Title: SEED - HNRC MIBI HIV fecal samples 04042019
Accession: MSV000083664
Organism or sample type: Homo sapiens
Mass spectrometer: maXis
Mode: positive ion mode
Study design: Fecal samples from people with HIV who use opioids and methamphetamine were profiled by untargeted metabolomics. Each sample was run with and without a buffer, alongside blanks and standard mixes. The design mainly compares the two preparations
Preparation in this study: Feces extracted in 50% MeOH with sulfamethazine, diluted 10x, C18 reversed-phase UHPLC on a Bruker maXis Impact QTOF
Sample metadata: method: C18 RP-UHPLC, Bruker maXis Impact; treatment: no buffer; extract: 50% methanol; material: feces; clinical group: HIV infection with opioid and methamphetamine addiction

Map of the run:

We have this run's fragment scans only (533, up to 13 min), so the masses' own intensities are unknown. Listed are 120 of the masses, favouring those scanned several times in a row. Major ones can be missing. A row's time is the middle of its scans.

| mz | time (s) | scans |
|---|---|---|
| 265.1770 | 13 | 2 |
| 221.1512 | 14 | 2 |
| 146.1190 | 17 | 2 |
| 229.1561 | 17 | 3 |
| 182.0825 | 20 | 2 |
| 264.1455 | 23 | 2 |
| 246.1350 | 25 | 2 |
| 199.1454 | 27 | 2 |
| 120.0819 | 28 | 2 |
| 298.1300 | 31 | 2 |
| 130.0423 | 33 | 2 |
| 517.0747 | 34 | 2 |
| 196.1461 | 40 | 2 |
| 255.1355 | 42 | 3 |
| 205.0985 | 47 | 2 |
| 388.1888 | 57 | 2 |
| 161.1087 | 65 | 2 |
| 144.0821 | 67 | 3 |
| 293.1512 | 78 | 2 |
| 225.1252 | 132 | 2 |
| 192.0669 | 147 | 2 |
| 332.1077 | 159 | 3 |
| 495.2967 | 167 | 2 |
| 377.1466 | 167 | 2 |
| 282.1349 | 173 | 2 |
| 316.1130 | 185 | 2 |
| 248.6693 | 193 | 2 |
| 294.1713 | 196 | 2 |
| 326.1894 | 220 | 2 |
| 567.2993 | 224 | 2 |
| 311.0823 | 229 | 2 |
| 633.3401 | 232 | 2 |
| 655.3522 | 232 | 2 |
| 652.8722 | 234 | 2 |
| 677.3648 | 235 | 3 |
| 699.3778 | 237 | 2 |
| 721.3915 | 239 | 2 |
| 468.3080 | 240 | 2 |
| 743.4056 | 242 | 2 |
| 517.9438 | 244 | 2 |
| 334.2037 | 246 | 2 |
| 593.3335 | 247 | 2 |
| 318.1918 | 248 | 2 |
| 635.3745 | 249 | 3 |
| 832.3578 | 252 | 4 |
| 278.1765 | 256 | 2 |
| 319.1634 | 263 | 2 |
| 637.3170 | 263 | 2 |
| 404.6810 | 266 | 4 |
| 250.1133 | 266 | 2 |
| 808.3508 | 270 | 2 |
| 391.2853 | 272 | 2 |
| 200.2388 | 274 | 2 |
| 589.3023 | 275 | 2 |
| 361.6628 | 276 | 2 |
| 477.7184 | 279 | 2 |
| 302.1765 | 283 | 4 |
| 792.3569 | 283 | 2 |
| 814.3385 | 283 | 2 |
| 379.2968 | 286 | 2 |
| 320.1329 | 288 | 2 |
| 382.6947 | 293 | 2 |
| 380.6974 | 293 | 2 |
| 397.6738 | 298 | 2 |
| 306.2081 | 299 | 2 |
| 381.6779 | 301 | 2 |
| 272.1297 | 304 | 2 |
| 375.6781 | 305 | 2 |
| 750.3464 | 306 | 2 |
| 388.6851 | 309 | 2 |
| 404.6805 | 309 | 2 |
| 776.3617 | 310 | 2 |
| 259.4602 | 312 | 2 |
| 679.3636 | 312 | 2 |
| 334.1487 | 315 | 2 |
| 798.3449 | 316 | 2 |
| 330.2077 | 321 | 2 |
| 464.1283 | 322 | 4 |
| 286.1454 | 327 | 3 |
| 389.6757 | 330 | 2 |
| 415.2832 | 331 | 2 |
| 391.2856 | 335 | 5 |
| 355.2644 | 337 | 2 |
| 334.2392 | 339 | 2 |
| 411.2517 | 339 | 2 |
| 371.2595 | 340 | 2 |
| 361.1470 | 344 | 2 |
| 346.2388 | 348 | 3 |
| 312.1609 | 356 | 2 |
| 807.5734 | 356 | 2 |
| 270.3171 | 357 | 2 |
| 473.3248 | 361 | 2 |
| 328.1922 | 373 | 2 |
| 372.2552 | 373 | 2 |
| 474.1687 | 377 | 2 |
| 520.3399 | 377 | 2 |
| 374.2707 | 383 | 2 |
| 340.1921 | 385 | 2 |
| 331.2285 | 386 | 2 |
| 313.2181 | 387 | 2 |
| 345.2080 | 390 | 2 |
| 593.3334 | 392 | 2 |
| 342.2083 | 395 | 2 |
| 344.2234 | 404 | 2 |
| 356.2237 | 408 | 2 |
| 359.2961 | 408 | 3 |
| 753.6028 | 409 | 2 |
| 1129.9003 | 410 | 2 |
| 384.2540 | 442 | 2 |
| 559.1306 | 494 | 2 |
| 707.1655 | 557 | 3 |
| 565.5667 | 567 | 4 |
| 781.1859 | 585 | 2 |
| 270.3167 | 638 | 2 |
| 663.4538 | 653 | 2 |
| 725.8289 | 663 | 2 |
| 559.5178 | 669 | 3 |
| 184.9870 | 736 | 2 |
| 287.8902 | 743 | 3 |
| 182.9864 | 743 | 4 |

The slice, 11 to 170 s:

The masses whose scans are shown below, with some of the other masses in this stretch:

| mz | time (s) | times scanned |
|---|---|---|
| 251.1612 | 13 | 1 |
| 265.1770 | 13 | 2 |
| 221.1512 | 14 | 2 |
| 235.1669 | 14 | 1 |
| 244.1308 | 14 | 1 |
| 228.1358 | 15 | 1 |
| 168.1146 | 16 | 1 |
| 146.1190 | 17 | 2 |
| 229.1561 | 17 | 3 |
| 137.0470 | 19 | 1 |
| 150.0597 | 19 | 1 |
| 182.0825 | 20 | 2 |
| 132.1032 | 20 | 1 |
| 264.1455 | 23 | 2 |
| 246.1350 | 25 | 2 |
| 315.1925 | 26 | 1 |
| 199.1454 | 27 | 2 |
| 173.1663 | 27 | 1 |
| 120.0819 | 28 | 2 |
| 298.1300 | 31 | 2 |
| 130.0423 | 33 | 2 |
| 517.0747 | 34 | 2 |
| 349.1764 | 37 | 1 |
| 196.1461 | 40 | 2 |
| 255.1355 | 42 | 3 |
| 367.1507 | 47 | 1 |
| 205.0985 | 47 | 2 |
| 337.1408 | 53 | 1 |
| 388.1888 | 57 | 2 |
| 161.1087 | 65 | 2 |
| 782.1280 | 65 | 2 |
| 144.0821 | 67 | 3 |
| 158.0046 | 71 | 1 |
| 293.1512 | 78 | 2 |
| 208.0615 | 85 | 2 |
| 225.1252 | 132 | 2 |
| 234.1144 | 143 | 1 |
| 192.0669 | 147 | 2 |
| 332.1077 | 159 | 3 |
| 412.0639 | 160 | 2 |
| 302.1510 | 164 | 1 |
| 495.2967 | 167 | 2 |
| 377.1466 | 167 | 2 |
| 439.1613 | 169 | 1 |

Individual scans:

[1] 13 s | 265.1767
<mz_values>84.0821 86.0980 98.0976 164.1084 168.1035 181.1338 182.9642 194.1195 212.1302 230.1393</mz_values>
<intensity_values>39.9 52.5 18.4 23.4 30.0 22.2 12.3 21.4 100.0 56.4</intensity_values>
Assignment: Likely formula C11H24N2O5 ([M+H]+, ion C11H25N2O5+).
Chance of each structure for C11H24N2O5 [M+H]+: NCCCCCNCC(=O)C(O)C(O)C(O)CO (in silico): 8%; NCCCCCNC(C=O)C(O)C(O)C(O)CO (in silico): 5%; something else: 87%
Peaks: 84.0821 C5H10N+; 86.0980 C5H12N+; 98.0976 C6H12N+; 164.1084 C10H14NO+; 168.1035 C9H14NO2+; 181.1338 C10H17N2O+; 194.1195 C11H16NO2+; 212.1302 C11H18NO3+ (loss of 2 H2O + NH3); 230.1393 C11H20NO4+ (loss of H2O + NH3)

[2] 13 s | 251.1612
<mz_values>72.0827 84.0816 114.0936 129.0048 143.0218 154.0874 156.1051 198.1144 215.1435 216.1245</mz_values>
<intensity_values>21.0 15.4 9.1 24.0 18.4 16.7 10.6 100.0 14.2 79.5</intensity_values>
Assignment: Likely formula C10H22N2O5 ([M+H]+, ion C10H23N2O5+).
Chance of each structure for C10H22N2O5 [M+H]+: NCCCCNCC(=O)C(O)C(O)C(O)CO (in silico): 10%; NCCCCNCC1(O)OCC(O)C(O)C1O (in silico): 6%; NCCCCNC(C=O)C(O)C(O)C(O)CO (in silico): 4%; something else: 80%
Peaks: 72.0827 C4H10N+; 84.0816 C5H10N+; 114.0936 C6H12NO+; 154.0874 C8H12NO2+; 198.1144 C10H16NO3+ (loss of 2 H2O + NH3); 216.1245 C10H18NO4+ (loss of H2O + NH3)

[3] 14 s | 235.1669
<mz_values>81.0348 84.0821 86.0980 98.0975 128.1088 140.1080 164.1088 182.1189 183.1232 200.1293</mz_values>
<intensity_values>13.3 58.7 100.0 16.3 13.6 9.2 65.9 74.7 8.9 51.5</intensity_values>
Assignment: Best ion formula, uncertain: C10H23N2O4+.
Chance of each structure for C10H22N2O4 [M+H]+: 1-(5-aminopentylamino)-3,4,5-trihydroxypentan-2-one, NCCCCCNCC(=O)C(O)C(O)CO: 23%; something else: 77%
Peaks: 81.0348 C5H5O+; 84.0821 C5H10N+; 86.0980 C5H12N+; 98.0975 C6H12N+; 128.1088 C7H14NO+; 140.1080 C8H14NO+; 164.1088 C10H14NO+; 182.1189 C10H16NO2+ (loss of 2 H2O + NH3); 200.1293 C10H18NO3+ (loss of H2O + NH3)

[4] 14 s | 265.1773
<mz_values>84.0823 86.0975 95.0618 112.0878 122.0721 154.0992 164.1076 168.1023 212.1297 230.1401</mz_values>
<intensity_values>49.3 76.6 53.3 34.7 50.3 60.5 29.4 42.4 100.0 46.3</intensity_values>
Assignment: Likely formula C11H24N2O5 ([M+H]+, ion C11H25N2O5+).
Chance of each structure for C11H24N2O5 [M+H]+: NCCCCCNC(C=O)C(O)C(O)C(O)CO (in silico): 5%; NCCCCCNCC(=O)C(O)C(O)C(O)CO (in silico): 4%; NCCCCCNC1C(O)OC(CO)C(O)C1O (in silico): 3%; something else: 88%
Peaks: 84.0823 C5H10N+; 86.0975 C5H12N+; 95.0618 C5H7N2+; 164.1076 C10H14NO+; 168.1023 C9H14NO2+; 212.1297 C11H18NO3+ (loss of 2 H2O + NH3); 230.1401 C11H20NO4+ (loss of H2O + NH3)

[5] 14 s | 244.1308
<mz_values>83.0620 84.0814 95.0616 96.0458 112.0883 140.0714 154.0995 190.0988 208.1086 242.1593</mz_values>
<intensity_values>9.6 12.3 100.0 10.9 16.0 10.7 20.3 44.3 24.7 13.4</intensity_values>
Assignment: Likely formula C10H17N3O4 ([M+H]+, ion C10H18N3O4+).
Peaks: 83.0620 C4H7N2+; 84.0814 C5H10N+; 95.0616 C5H7N2+; 96.0458 C5H6NO+; 112.0883 C5H10N3+; 140.0714 C7H10NO2+; 154.0995 C7H12N3O+ (loss of C3H6O3); 190.0988 C10H12N3O+ (loss of 3 H2O); 208.1086 C10H14N3O2+ (loss of 2 H2O)

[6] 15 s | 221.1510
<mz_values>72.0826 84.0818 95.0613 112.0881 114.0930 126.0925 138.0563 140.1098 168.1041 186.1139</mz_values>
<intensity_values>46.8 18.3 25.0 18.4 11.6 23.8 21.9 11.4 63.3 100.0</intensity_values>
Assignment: Likely formula C9H20N2O4 ([M+H]+, ion C9H21N2O4+).
Chance of each structure for C9H20N2O4 [M+H]+: NCCCCNCC(=O)C(O)C(O)CO (in silico): 18%; something else: 82%
Peaks: 72.0826 C4H10N+; 84.0818 C5H10N+; 95.0613 C5H7N2+; 114.0930 C6H12NO+; 126.0925 C7H12NO+; 168.1041 C9H14NO2+ (loss of 2 H2O + NH3); 186.1139 C9H16NO3+ (loss of H2O + NH3)

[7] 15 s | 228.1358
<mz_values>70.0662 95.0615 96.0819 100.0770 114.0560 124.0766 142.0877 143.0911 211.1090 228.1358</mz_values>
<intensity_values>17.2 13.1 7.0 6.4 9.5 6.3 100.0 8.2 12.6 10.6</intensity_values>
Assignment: Best ion formula, uncertain: C10H18N3O3+.
Peaks: 70.0662 C4H8N+; 95.0615 C5H7N2+; 96.0819 C6H10N+; 100.0770 C5H10NO+; 114.0560 C5H8NO2+; 124.0766 C7H10NO+; 142.0877 C7H12NO2+ (loss of C3H6N2O); 211.1090 C10H15N2O3+ (loss of NH3); 228.1358 C10H18N3O3+ (precursor)

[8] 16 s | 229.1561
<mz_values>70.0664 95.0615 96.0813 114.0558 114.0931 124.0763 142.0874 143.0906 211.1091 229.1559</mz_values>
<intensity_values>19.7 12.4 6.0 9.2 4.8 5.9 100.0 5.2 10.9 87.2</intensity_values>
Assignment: Comes out with scan 1, and the two masses fit one molecule, C11H24N2O5, as [M+H]+ there and [M+H-2H2O]+ here. Without that clue: Tentatively Tmap, CC(C(=O)N1CCCC1C(=O)[O-])[N+](C)(C)C (C11H21N2O3, [M]+).
Chance of each structure: Tmap, CC(C(=O)N1CCCC1C(=O)[O-])[N+](C)(C)C as [M]+: 67%; C[N+](C)(C)CCC(=O)N1CCCC1C(=O)O as [M]+ (in silico): 3%; something else: 30%
Peaks: 70.0664 C4H8N+; 95.0615 C5H7N2+; 96.0813 C6H10N+; 114.0558 C5H8NO2+; 114.0931 C6H12NO+; 124.0763 C7H10NO+; 142.0874 C7H12NO2+ (loss of C4H9NO); 229.1559 C11H21N2O3+ (precursor)

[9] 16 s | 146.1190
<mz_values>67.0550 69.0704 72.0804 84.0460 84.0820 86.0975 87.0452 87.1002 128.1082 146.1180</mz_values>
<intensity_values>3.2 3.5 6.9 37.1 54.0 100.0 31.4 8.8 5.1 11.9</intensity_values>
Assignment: The ion is C7H16NO2+.
Peaks: 72.0804 C4H10N+ (loss of C3H6O2); 84.0460 C4H6NO+; 84.0820 C5H10N+ (loss of C2H6O2); 86.0975 C5H12N+ (loss of C2H4O2); 87.0452 C4H7O2+ (loss of C3H9N); 128.1082 C7H14NO+ (loss of H2O); 146.1180 C7H16NO2+ (precursor)

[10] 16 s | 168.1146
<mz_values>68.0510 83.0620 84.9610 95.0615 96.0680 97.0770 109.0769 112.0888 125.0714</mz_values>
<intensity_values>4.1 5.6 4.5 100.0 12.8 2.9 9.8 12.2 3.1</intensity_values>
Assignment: Likely formula C8H13N3O ([M+H]+, ion C8H14N3O+).
Peaks: 68.0510 C4H6N+; 83.0620 C4H7N2+ (loss of C4H7NO); 95.0615 C5H7N2+ (loss of C3H7NO); 109.0769 C6H9N2+ (loss of C2H5NO); 112.0888 C5H10N3+ (loss of C3H4O)

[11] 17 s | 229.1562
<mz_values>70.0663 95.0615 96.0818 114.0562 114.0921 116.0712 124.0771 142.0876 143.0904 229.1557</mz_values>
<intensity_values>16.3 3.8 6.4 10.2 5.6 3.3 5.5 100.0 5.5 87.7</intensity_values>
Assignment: Elutes with scan 1, and together they fit one molecule, C11H24N2O5, as [M+H]+ there and [M+H-2H2O]+ here. Without that clue: Tentatively Tmap, CC(C(=O)N1CCCC1C(=O)[O-])[N+](C)(C)C (C11H21N2O3, [M]+).
Chance of each structure: Tmap, CC(C(=O)N1CCCC1C(=O)[O-])[N+](C)(C)C as [M]+: 68%; C[N+](C)(C)CCC(=O)N1CCCC1C(=O)O as [M]+ (in silico): 3%; something else: 29%
Peaks: 70.0663 C4H8N+; 96.0818 C6H10N+; 114.0562 C5H8NO2+; 114.0921 C6H12NO+; 124.0771 C7H10NO+; 142.0876 C7H12NO2+ (loss of C4H9NO); 229.1557 C11H21N2O3+ (precursor)

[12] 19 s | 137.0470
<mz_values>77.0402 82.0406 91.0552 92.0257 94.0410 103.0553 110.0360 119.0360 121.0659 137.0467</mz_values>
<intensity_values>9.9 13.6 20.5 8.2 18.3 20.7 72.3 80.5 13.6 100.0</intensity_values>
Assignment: Level 3: C5H4N4O | [M+H]+ | Hypoxanthine or isomer | O=c1[nH]cnc2nc[nH]c12.
Peaks: 82.0406 C3H4N3+ (loss of C2HNO); 92.0257 C4H2N3+ (loss of CH3NO); 94.0410 C4H4N3+ (loss of HNCO); 110.0360 C4H4N3O+ (loss of HCN); 119.0360 C5H3N4+ (loss of H2O); 137.0467 C5H5N4O+ (precursor)

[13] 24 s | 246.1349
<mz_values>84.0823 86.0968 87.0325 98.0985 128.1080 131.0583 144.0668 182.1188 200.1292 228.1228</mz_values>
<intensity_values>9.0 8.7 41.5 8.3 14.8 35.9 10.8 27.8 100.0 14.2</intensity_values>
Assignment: The ion is C11H20NO5+.
Chance of each structure for C11H19NO5 [M+H]+: CC(C)CC(C(=O)O)N1CC(O)CC1C(=O)O: 12%; something else: 88%
Peaks: 84.0823 C5H10N+; 86.0968 C5H12N+; 98.0985 C6H12N+; 128.1080 C7H14NO+; 144.0668 C6H10NO3+; 182.1188 C10H16NO2+ (loss of CH2O2 + H2O); 200.1292 C10H18NO3+ (loss of CH2O2); 228.1228 C11H18NO4+ (loss of H2O)

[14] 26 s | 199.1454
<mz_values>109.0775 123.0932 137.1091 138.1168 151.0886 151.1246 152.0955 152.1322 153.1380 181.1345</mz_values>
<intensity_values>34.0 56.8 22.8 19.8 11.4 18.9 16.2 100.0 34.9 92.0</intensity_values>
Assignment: The ion is C10H19N2O2+.
Peaks: 109.0775 C6H9N2+ (loss of C4H10O2); 123.0932 C7H11N2+ (loss of C3H8O2); 137.1091 C8H13N2+ (loss of C2H6O2); 151.0886 C8H11N2O+; 151.1246 C9H15N2+ (loss of CH4O2); 181.1345 C10H17N2O+ (loss of H2O)

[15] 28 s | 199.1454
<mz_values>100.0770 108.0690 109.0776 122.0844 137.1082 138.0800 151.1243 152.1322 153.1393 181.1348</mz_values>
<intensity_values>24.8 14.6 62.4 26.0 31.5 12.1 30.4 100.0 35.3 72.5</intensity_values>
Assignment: Likely formula C10H18N2O2 ([M+H]+, ion C10H19N2O2+).
Peaks: 100.0770 C5H10NO+ (loss of C5H9NO); 109.0776 C6H9N2+ (loss of C4H10O2); 137.1082 C8H13N2+ (loss of C2H6O2); 151.1243 C9H15N2+ (loss of CH4O2); 153.1393 C9H17N2+ (loss of CH2O2); 181.1348 C10H17N2O+ (loss of H2O)

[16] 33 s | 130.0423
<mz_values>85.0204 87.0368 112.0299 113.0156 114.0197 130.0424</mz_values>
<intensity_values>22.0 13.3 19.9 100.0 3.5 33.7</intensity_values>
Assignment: Likely 5-Fluorocytosine, Nc1[nH]c(=O)ncc1F (C4H4FN3O, [M+H]+).
Chance of each structure for C4H4FN3O [M+H]+: 5-Fluorocytosine, Nc1[nH]c(=O)ncc1F: 74%; something else: 26%
Peaks: 85.0204 C3H2FN2+ (loss of CH3NO); 87.0368 C3H4FN2+ (loss of HNCO); 113.0156 C4H2FN2O+ (loss of NH3); 130.0424 C4H5FN3O+ (precursor)

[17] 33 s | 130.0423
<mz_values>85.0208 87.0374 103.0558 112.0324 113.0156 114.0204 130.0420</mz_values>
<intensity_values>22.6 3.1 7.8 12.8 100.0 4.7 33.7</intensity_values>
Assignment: Likely 5-Fluorocytosine, Nc1[nH]c(=O)ncc1F (C4H4FN3O, [M+H]+).
Chance of each structure for C4H4FN3O [M+H]+: 5-Fluorocytosine, Nc1[nH]c(=O)ncc1F: 74%; something else: 26%
Peaks: 85.0208 C3H2FN2+ (loss of CH3NO); 112.0324 C4H3FN3+ (loss of H2O); 113.0156 C4H2FN2O+ (loss of NH3); 130.0420 C4H5FN3O+ (precursor)

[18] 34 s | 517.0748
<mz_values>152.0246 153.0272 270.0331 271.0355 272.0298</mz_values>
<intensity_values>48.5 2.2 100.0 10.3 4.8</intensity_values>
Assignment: Best ion formula, uncertain: C16H20F2N6NaO6S2+.

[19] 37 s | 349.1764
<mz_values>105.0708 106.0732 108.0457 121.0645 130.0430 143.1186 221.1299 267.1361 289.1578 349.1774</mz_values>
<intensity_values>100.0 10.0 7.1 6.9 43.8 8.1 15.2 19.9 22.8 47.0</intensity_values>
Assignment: Best ion formula, uncertain: C18H25N2O5+. This scan alone may not settle the call.
Peaks: 105.0708 C8H9+; 108.0457 C6H6NO+; 121.0645 C8H9O+; 143.1186 C7H15N2O+; 221.1299 C12H17N2O2+; 267.1361 C13H19N2O4+ (loss of C5H6O); 289.1578 C16H21N2O3+ (loss of C2H4O2); 349.1774 C18H25N2O5+ (precursor)

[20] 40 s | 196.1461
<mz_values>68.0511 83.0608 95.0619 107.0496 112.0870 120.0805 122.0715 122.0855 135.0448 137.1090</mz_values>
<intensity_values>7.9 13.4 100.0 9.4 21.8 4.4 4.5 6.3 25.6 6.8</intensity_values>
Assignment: Likely formula C10H17N3O ([M+H]+, ion C10H18N3O+).
Peaks: 68.0511 C4H6N+; 83.0608 C4H7N2+; 95.0619 C5H7N2+; 107.0496 C7H7O+ (loss of C3H11N3); 112.0870 C5H10N3+ (loss of C5H8O); 120.0805 C8H10N+ (loss of C2H8N2O); 122.0715 C6H8N3+ (loss of C4H10O); 137.1090 C8H13N2+ (loss of C2H5NO)

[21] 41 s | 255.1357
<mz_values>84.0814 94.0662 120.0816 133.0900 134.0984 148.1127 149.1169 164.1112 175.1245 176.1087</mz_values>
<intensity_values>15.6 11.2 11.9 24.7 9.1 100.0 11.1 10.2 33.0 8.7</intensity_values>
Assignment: Likely formula C12H18N2O4 ([M+H]+, ion C12H19N2O4+).
Peaks: 84.0814 C5H10N+; 94.0662 C6H8N+; 120.0816 C8H10N+; 134.0984 C9H12N+; 148.1127 C10H14N+; 175.1245 C11H15N2+ (loss of CH4O4); 176.1087 C11H14NO+ (loss of CH5NO3)

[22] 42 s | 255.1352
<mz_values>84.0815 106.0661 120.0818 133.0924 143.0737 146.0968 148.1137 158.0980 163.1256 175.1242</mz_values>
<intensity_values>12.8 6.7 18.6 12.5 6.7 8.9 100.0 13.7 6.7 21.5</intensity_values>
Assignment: Likely formula C12H18N2O4 ([M+H]+, ion C12H19N2O4+).
Peaks: 84.0815 C5H10N+; 106.0661 C7H8N+; 120.0818 C8H10N+; 146.0968 C10H12N+; 148.1137 C10H14N+; 158.0980 C11H12N+; 163.1256 C10H15N2+ (loss of C2H4O4); 175.1242 C11H15N2+ (loss of CH4O4)

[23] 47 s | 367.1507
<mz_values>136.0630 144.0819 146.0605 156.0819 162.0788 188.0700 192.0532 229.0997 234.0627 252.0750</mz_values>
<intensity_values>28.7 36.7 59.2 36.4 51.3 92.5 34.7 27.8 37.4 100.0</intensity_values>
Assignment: [M+H]+ of C17H22N2O7; probably 1-beta-D-Glucopyranosyl-L-tryptophan, NC(Cc1cn(C2OC(CO)C(O)C(O)C2O)c2ccccc12)C(=O)O or a near isomer.
Chance of each structure for C17H22N2O7 [M+H]+: 1-beta-D-Glucopyranosyl-L-tryptophan, NC(Cc1cn(C2OC(CO)C(O)C(O)C2O)c2ccccc12)C(=O)O: 47%; Tryptophan 2-C-mannoside, NC(Cc1c(C2OC(CO)C(O)C(O)C2O)[nH]c2ccccc12)C(=O)O: 9%; NC(Cc1c[nH]c2ccccc12)C(=O)OC1C(O)OC(CO)C(O)C1O: 4%; something else: 40%
Peaks: 136.0630 C4H10NO4+; 144.0819 C10H10N+; 146.0605 C9H8NO+; 156.0819 C11H10N+; 162.0788 C6H12NO4+; 192.0532 C6H10NO6+; 229.0997 C13H13N2O2+; 234.0627 C8H12NO7+

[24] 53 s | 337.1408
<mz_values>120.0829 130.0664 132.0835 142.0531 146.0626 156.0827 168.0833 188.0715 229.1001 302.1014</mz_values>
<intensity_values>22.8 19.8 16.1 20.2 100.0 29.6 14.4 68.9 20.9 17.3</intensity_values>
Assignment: Likely formula C16H20N2O6 ([M+H]+, ion C16H21N2O6+).
Chance of each structure for C16H20N2O6 [M+H]+: NC(Cc1cn(C2OCC(O)C(O)C2O)c2ccccc12)C(=O)O: 11%; NC(Cc1cn(C2OC(CO)C(O)C2O)c2ccccc12)C(=O)O (in silico): 9%; O=C(O)C1Cc2c([nH]c3ccccc23)C(C(O)C(O)C(O)CO)N1: 8%; NC(Cc1c(C2OCC(O)C(O)C2O)[nH]c2ccccc12)C(=O)O: 7%; something else: 65%
Peaks: 120.0829 C8H10N+; 130.0664 C9H8N+; 146.0626 C9H8NO+; 156.0827 C11H10N+; 168.0833 C12H10N+; 188.0715 C11H10NO2+; 229.1001 C13H13N2O2+

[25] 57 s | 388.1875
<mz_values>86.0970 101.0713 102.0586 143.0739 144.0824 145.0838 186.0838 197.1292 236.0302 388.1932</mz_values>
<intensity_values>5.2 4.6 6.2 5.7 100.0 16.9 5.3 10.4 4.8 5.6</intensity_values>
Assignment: Small ions: 144.0824 C10H10N+, 86.0970 C5H12N+. No confident formula. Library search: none.

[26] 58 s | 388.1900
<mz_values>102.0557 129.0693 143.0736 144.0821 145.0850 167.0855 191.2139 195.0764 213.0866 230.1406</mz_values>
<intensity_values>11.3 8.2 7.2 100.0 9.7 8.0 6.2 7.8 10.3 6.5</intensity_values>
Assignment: Small ions: 144.0821 C10H10N+, 102.0557 C4H8NO2+. No confident formula. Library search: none.

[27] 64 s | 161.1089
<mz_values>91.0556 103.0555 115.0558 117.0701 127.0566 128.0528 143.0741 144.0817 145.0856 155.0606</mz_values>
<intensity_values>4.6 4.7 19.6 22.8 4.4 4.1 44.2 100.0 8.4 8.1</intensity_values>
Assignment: Likely Tryptamine, NCCc1c[nH]c2ccccc12 (C10H12N2, [M+H]+).
Chance of each structure for C10H12N2 [M+H]+: Tryptamine, NCCc1c[nH]c2ccccc12: 83%; something else: 17%
Peaks: 91.0556 C7H7+ (loss of C3H6N2); 103.0555 C8H7+ (loss of C2H6N2); 115.0558 C9H7+ (loss of CH6N2); 117.0701 C9H9+ (loss of CH4N2); 144.0817 C10H10N+ (loss of NH3)

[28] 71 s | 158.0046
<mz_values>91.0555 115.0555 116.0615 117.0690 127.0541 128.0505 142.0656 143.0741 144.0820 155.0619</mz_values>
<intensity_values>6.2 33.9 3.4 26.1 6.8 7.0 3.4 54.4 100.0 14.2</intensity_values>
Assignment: No confident formula. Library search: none.

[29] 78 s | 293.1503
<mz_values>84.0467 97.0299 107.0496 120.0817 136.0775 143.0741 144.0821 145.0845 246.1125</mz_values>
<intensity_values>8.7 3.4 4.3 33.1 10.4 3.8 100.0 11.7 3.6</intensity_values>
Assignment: Tentative formulas, best first: C15H21N2O4+, score 0.65. The first would be C15H20N2O4 as [M+H]+. If C15H21N2O4+: assigned product ions: 144.0821 C10H10N+, 136.0775 C8H10NO+, 120.0817 C8H10N+, 107.0496 C7H7O+. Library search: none.

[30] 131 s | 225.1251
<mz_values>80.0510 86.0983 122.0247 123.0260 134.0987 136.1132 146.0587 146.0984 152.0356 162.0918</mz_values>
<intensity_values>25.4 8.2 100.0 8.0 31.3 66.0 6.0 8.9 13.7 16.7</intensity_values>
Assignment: Likely formula C11H16N2O3 ([M+H]+, ion C11H17N2O3+).
Chance of each structure for C11H16N2O3 [M+H]+: NCCCCCn1c(C=O)ccc1C(=O)O (in silico): 17%; something else: 83%
Peaks: 80.0510 C5H6N+; 86.0983 C5H12N+; 122.0247 C6H4NO2+; 134.0987 C9H12N+ (loss of C2H5NO3); 136.1132 C9H14N+ (loss of C2H3NO3); 146.0984 C10H12N+ (loss of CH5NO3); 152.0356 C7H6NO3+ (loss of C4H11N); 162.0918 C10H12NO+ (loss of CH5NO2)

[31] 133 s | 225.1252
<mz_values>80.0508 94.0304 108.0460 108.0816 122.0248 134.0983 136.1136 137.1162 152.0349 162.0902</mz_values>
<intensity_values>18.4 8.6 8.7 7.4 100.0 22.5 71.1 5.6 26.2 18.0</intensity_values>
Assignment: Likely formula C11H16N2O3 ([M+H]+, ion C11H17N2O3+).
Chance of each structure for C11H16N2O3 [M+H]+: NCCCCCn1c(C=O)ccc1C(=O)O (in silico): 17%; something else: 83%
Peaks: 80.0508 C5H6N+; 94.0304 C5H4NO+; 108.0460 C6H6NO+; 108.0816 C7H10N+; 122.0248 C6H4NO2+; 134.0983 C9H12N+ (loss of C2H5NO3); 136.1136 C9H14N+ (loss of C2H3NO3); 152.0349 C7H6NO3+ (loss of C4H11N)

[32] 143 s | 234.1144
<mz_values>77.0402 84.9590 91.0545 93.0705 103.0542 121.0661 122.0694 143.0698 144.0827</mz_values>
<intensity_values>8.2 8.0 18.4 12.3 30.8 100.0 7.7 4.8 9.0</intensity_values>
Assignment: The ion is C13H16NO3+.
Peaks: 77.0402 C6H5+; 91.0545 C7H7+; 93.0705 C7H9+; 103.0542 C8H7+; 121.0661 C8H9O+; 144.0827 C10H10N+ (loss of C3H6O3)

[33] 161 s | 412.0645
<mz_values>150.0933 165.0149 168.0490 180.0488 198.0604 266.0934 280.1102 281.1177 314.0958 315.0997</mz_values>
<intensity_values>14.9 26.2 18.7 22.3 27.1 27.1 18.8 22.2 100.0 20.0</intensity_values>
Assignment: Likely formula C16H17N3O6S2 ([M+H]+, ion C16H18N3O6S2+).
Chance of each structure for C16H17N3O6S2 [M+H]+: COc1c(C)cnc(CSc2nc3ccc(O)cc3[nH]2)c1COS(=O)(=O)O (in silico): 7%; COc1c(COS(=O)(=O)O)cnc(CSc2nc3ccc(O)cc3[nH]2)c1C (in silico): 4%; something else: 89%
Peaks: 150.0933 C9H12NO+; 168.0490 C8H10NOS+; 180.0488 C9H10NOS+; 198.0604 C9H12NO2S+; 266.0934 C15H12N3O2+; 281.1177 C13H17N2O5+

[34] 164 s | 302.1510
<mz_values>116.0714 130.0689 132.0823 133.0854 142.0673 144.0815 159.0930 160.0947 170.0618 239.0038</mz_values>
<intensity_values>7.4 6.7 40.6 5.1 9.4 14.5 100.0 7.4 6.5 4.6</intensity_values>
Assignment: Level 3: C16H19N3O3 | [M+H]+ | trp-pro or isomer | c1cccc2c(CC(N)C(=O)N3CCCC3C(=O)O)c[nH]c12.
Peaks: 132.0823 C9H10N+; 144.0815 C10H10N+; 159.0930 C10H11N2+; 170.0618 C11H8NO+

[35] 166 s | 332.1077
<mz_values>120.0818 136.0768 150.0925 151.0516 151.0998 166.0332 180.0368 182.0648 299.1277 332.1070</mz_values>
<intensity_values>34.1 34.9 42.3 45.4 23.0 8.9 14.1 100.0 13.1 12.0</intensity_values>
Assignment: Likely formula C16H17N3O3S ([M+H]+, ion C16H18N3O3S+).
Peaks: 120.0818 C8H10N+; 136.0768 C8H10NO+; 150.0925 C9H12NO+; 151.0516 C7H7N2O2+; 166.0332 C8H8NOS+; 182.0648 C9H12NOS+; 332.1070 C16H18N3O3S+ (precursor)

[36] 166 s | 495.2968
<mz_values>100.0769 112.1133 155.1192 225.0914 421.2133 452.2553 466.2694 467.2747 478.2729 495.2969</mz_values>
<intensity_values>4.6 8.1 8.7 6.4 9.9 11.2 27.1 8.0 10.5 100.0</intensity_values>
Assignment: Likely formula C28H38N4O4 ([M+H]+, ion C28H39N4O4+). Class: Macrolactams.
Chance of each structure for C28H38N4O4 [M+H]+: O=C1CC2NCCCNCCCCN(CCCN1)C(=O)CCc1ccc(O)c(c1)Oc1ccc2cc1 (in silico): 17%; something else: 83%
Peaks: 100.0769 C5H10NO+; 112.1133 C7H14N+; 155.1192 C8H15N2O+; 421.2133 C25H29N2O4+ (loss of C3H10N2); 452.2553 C26H34N3O4+ (loss of C2H5N); 466.2694 C27H36N3O4+ (loss of CH3N); 478.2729 C28H36N3O4+ (loss of NH3); 495.2969 C28H39N4O4+ (precursor)

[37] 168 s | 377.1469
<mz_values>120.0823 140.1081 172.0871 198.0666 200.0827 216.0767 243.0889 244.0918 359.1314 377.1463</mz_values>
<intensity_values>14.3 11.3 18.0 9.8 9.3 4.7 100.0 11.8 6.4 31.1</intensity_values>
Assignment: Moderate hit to Riboflavin, Cc1cc2nc3c(=O)[nH]c(=O)nc-3n(CC(O)C(O)C(O)CO)c2cc1C; C17H20N4O6 as [M+H]+. The formula is firmer than the structure.
Peaks: 172.0871 C10H10N3+; 198.0666 C11H8N3O+; 200.0827 C11H10N3O+; 377.1463 C17H21N4O6+ (precursor)

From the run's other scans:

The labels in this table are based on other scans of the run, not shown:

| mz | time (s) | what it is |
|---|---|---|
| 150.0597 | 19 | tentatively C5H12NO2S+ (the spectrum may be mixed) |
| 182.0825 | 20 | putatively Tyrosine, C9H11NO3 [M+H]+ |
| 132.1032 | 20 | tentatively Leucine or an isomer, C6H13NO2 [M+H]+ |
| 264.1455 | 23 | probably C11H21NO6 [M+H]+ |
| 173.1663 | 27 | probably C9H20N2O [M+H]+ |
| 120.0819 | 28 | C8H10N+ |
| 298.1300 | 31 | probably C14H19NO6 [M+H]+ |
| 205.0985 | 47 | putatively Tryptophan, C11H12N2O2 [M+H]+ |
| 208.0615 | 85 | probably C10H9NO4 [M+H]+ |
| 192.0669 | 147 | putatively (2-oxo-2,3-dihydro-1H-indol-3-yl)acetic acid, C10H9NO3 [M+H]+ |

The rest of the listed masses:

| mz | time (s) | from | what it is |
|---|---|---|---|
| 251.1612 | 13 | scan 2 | probably C10H22N2O5 [M+H]+ |
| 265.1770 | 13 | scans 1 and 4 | probably C11H24N2O5 [M+H]+ |
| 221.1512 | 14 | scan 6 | probably C9H20N2O4 [M+H]+ |
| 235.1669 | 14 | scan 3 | tentatively C10H23N2O4+ |
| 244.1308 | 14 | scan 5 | probably C10H17N3O4 [M+H]+ |
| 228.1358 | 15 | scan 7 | tentatively C10H18N3O3+ |
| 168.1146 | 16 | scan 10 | probably C8H13N3O [M+H]+ |
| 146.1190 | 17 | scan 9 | C7H16NO2+ |
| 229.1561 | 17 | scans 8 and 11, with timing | tentatively Tmap, C11H21N2O3 [M]+, though it may just be [M+H-2H2O]+ of the molecule that gives 265.1770 (C11H24N2O5) |
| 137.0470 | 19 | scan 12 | tentatively Hypoxanthine or an isomer, C5H4N4O [M+H]+ |
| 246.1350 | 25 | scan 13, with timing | probably [M+H-H2O]+ of the molecule that gives 264.1455 (C11H21NO6) |
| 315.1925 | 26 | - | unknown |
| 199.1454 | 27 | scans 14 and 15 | probably C10H18N2O2 [M+H]+ |
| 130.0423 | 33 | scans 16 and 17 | likely 5-Fluorocytosine, C4H4FN3O [M+H]+ |
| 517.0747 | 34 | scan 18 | tentatively C16H20F2N6NaO6S2+ |
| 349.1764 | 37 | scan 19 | tentatively C18H25N2O5+ |
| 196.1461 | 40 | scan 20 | probably C10H17N3O [M+H]+ |
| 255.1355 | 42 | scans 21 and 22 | probably C12H18N2O4 [M+H]+ |
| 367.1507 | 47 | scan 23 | likely 1-beta-D-Glucopyranosyl-L-tryptophan or an isomer, C17H22N2O7 [M+H]+ |
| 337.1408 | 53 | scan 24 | probably C16H20N2O6 [M+H]+ |
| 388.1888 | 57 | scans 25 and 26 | unknown |
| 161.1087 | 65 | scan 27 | likely Tryptamine, C10H12N2 [M+H]+ |
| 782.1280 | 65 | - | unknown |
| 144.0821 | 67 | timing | probably [M+H-NH3]+ of the molecule that gives 161.1087 (likely Tryptamine) |
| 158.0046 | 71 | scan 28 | unknown |
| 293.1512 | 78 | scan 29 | unknown |
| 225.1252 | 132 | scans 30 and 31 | probably C11H16N2O3 [M+H]+ |
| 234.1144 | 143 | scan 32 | C13H16NO3+ |
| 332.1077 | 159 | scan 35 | probably C16H17N3O3S [M+H]+ |
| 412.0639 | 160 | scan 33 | probably C16H17N3O6S2 [M+H]+ |
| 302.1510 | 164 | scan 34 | tentatively trp-pro or an isomer, C16H19N3O3 [M+H]+ |
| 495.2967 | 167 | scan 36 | probably C28H38N4O4 [M+H]+ |
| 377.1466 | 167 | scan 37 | tentatively Riboflavin or an isomer, C17H20N4O6 [M+H]+ |
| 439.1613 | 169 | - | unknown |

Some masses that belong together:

- At 23 s, 2 masses probably come from one molecule, C11H21NO6: 264.1455 [M+H]+ and 246.1350 [M+H-H2O]+.
- At 65 s, 2 masses probably come from one molecule, likely Tryptamine (C10H12N2): 161.1087 [M+H]+ and 144.0821 [M+H-NH3]+.